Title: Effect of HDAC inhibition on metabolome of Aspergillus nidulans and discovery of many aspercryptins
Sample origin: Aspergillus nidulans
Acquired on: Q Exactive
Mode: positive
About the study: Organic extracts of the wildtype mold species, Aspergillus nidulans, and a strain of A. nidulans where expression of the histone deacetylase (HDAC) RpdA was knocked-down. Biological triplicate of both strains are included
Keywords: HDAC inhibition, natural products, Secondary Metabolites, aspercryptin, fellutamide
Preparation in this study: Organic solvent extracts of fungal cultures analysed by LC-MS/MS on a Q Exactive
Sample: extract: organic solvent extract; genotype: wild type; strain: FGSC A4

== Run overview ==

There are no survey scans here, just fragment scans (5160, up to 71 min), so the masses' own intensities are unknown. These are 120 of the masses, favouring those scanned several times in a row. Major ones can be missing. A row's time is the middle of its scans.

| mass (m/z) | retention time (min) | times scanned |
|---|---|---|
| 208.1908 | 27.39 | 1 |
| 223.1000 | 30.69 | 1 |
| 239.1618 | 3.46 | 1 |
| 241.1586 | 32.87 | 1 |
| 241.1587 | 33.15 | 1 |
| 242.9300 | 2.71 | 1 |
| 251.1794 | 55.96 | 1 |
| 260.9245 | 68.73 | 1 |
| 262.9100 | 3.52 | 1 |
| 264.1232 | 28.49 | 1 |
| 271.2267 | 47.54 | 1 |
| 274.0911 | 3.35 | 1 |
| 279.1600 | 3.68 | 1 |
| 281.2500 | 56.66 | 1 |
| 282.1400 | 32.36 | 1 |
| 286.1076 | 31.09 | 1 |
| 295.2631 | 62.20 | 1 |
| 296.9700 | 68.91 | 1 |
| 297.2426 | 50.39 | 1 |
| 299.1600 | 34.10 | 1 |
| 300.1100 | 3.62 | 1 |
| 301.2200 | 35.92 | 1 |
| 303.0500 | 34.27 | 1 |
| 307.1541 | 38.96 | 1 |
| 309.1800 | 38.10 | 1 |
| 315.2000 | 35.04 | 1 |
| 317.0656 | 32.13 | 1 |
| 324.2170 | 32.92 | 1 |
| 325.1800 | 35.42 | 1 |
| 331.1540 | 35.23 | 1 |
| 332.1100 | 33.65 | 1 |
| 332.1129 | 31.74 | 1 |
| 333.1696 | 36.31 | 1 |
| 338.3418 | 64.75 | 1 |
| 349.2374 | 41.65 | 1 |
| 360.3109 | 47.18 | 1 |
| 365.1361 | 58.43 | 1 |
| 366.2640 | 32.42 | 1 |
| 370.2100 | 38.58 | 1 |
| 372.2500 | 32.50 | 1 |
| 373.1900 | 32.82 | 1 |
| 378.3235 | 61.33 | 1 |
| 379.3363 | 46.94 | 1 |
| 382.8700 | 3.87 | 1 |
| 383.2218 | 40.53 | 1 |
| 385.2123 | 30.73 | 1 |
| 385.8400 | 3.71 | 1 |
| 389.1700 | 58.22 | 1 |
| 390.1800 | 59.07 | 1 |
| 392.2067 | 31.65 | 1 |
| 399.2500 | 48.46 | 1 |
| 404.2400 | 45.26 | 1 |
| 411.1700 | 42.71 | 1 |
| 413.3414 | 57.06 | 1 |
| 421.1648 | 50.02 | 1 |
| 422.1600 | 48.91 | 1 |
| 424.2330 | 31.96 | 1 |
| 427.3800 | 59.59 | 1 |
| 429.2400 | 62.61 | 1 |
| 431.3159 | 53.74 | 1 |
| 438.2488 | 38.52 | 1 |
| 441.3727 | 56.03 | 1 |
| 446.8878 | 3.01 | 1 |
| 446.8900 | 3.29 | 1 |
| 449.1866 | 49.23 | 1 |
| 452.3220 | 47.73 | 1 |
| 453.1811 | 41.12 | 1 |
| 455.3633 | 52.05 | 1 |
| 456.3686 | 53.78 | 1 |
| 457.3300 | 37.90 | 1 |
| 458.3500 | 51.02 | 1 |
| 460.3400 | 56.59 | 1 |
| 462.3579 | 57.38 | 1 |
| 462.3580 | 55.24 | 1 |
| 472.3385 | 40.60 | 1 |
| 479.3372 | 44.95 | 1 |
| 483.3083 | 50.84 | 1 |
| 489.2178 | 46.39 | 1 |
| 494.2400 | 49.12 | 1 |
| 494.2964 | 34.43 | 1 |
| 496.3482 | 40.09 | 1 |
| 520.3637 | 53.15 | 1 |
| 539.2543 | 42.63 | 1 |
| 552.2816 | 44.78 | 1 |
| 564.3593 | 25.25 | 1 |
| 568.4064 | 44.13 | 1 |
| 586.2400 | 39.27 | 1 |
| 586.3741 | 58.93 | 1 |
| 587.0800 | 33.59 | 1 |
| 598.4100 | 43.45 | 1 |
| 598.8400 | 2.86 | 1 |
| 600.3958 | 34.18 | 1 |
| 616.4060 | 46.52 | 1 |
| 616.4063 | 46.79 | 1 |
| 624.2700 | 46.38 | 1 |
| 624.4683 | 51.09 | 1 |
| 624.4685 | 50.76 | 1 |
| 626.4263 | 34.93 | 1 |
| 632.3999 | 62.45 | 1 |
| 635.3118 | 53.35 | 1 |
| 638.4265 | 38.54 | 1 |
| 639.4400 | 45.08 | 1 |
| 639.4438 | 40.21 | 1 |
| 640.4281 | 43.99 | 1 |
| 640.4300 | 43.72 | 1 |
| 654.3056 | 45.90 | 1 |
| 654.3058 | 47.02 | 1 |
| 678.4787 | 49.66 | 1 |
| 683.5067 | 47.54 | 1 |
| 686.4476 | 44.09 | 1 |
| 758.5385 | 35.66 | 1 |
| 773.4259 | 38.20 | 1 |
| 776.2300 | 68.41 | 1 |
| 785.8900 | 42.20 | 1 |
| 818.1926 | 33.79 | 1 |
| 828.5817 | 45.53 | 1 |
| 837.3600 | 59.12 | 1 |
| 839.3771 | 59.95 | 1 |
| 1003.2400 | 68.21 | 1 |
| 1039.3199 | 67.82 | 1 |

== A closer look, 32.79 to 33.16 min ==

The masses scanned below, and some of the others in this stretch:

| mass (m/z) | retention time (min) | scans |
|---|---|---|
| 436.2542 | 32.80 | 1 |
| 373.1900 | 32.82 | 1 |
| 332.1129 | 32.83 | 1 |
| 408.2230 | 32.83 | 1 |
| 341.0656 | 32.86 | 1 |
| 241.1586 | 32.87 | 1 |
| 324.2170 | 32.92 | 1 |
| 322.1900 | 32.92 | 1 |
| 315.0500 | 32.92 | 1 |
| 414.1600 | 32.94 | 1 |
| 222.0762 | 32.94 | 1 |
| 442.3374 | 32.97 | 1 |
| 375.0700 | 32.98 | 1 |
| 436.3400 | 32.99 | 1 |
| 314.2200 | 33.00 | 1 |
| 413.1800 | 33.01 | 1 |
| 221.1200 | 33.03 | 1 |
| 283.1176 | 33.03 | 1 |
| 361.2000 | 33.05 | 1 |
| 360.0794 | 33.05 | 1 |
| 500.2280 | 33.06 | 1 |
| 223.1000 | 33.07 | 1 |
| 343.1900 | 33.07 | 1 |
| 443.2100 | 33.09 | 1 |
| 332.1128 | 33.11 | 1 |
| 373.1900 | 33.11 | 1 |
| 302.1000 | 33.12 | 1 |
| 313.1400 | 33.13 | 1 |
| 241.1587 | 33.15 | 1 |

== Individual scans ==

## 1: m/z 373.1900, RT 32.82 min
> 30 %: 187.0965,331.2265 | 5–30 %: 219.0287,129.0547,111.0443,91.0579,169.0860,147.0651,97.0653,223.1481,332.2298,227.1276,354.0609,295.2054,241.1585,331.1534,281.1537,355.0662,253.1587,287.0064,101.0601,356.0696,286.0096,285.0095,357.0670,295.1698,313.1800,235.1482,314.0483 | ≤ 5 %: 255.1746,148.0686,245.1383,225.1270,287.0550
Possibly a dimer of the ion at 187.0965. By mass alone: 129.0547 C6H9O3+, 111.0443 C6H7O2+, 101.0601 C5H9O2+, 97.0653 C6H9O+.

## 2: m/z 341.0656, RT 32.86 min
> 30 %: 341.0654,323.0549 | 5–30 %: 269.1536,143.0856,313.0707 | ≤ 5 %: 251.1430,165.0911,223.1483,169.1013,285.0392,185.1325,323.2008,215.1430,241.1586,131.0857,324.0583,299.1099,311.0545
Mass differences fit H2O to 323.0549, CO to 313.0707. Tentative composition C18H13O7+. (p = 0.90)

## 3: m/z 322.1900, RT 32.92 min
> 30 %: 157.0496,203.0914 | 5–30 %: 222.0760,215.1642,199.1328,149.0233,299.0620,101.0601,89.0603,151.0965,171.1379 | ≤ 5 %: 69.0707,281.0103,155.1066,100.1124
By mass alone: 101.0601 C5H9O2+, 89.0603 C4H9O2+.

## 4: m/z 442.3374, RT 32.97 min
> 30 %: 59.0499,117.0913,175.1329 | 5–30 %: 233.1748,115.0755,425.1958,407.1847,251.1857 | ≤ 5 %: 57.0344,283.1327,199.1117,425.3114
Likely PPG (7), CC(O)COC(C)COC(C)COC(C)COC(C)COC(C)COC(C)CO (C21H44O8, [M+NH4]+). (p = 0.85). Class: Organooxygen compounds.
Structure candidates for C21H44O8 [M+NH4]+, most likely first:
  PPG (7), CC(O)COC(C)COC(C)COC(C)COC(C)COC(C)COC(C)CO, p=0.85
  CC(O)COCC(C)OCC(C)OCC(C)OCC(C)OCC(C)OCC(C)O, p=0.03
  none of these, p=0.12

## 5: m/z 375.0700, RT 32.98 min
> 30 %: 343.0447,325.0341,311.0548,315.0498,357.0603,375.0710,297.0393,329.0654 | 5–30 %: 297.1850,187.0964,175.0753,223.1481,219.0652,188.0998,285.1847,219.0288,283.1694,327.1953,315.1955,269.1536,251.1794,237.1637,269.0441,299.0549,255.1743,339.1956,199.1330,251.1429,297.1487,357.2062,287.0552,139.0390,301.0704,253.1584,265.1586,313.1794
Mass differences fit H2O to 357.0603, CH4O to 343.0447, C2H4O2 to 315.0498, CH2O2 + H2O to 311.0548. Likely formula C18H14O9 ([M+H]+, ion C18H15O9+). This scan alone may not settle the call. (p = 0.79)

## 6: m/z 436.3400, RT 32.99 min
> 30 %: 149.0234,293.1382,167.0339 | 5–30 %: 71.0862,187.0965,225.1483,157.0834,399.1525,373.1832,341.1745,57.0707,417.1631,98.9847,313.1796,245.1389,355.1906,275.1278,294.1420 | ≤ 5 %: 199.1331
By mass alone: 71.0862 C5H11+, 57.0707 C4H9+.

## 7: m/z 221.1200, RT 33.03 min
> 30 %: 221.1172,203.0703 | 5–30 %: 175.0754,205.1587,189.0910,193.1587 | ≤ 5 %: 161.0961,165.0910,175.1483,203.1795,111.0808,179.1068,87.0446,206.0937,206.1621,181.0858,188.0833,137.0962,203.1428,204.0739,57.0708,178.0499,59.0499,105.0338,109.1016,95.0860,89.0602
Tentative composition C13H17O3+.

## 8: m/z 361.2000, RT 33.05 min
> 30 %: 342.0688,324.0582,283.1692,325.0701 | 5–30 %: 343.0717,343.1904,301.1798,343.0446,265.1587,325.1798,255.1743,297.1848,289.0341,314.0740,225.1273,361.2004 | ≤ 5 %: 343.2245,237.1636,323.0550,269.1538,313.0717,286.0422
Mass differences fit H2O to 343.1904, 2 H2O to 325.1798, C2H4O2 to 301.1798. The ion is C21H29O5+. This scan alone may not settle the call. Some main peaks are unassigned, so the spectrum may be mixed.

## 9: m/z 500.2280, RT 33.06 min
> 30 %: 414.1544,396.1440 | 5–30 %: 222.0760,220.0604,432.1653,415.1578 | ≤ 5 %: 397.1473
Likely formula C27H33NO8 ([M+H]+, ion C27H34NO8+). (p = 0.72)

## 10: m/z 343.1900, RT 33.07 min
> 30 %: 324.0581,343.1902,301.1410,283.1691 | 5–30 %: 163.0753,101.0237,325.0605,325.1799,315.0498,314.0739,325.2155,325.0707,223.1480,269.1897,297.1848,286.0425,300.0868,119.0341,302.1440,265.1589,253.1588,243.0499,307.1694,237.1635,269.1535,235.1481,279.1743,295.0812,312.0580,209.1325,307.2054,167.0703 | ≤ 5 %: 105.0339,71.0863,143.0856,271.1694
Mass differences fit H2O to 325.1799, C2H4O2 to 283.1691. Tentative composition C21H27O4+.

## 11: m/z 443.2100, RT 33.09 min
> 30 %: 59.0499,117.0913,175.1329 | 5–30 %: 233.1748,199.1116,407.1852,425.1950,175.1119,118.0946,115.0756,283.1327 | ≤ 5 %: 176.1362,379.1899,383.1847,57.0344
By mass alone: 117.0913 C6H13O2+, 115.0756 C6H11O2+, 59.0499 C3H7O+.

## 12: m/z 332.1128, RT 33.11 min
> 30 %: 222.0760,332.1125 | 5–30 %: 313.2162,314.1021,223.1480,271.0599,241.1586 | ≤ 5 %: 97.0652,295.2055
Likely formula C17H17NO6 ([M+H]+, ion C17H18NO6+). (p = 0.82)

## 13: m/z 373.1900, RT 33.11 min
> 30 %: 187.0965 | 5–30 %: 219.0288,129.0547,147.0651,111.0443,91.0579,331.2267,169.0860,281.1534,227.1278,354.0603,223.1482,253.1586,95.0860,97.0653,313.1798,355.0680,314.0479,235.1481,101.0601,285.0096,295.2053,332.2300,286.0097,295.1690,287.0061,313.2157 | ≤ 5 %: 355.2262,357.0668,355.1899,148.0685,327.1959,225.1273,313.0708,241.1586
Possibly a dimer of the ion at 187.0965. By mass alone: 111.0443 C6H7O2+, 101.0601 C5H9O2+, 97.0653 C6H9O+, 95.0860 C7H11+.

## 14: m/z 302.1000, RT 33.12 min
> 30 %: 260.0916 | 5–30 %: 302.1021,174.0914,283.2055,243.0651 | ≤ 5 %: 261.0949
Ranked ion formulas (unconfirmed): C14H17NNaO5+, score 0.29.

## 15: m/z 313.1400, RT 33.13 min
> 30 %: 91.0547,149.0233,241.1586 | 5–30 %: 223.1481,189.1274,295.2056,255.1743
Tentative composition C14H21N2O6+. This ion alone may not settle the call. (p = 0.79)

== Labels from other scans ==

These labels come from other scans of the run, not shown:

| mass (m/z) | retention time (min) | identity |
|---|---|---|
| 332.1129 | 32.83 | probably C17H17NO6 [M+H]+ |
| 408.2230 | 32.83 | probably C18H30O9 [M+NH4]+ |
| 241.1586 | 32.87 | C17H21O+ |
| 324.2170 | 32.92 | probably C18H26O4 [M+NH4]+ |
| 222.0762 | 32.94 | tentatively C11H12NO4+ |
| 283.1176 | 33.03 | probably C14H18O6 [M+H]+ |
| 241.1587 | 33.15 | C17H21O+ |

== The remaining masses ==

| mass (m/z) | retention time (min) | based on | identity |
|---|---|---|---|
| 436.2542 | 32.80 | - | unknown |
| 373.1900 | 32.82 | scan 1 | unknown |
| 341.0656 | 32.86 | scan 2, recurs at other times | tentatively C18H13O7+ (perhaps background, or a peak's tail) |
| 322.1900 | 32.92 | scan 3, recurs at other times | unknown (perhaps background, or a peak's tail) |
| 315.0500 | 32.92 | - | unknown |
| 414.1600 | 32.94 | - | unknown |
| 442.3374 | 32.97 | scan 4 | likely PPG (7), C21H44O8 [M+NH4]+, usually a lab contaminant |
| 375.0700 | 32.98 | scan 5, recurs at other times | probably C18H14O9 [M+H]+ (perhaps background, or a peak's tail) |
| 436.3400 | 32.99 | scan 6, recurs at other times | unknown (perhaps background, or a peak's tail) |
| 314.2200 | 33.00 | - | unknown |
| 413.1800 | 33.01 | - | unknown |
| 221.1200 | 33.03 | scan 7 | tentatively C13H17O3+ |
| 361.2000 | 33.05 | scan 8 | probably C21H29O5+ (the spectrum may be mixed) |
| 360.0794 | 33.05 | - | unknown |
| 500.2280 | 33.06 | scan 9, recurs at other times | probably C27H33NO8 [M+H]+ (perhaps background, or a peak's tail) |
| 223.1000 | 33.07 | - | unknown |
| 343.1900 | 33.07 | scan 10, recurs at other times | tentatively C21H27O4+ (perhaps background, or a peak's tail) |
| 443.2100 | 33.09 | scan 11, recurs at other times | unknown (perhaps background, or a peak's tail) |
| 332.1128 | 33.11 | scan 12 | probably C17H17NO6 [M+H]+ |
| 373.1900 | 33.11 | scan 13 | unknown |
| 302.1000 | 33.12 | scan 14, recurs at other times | unknown (perhaps background, or a peak's tail) |
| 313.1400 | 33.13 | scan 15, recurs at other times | tentatively C14H21N2O6+ (perhaps background, or a peak's tail) |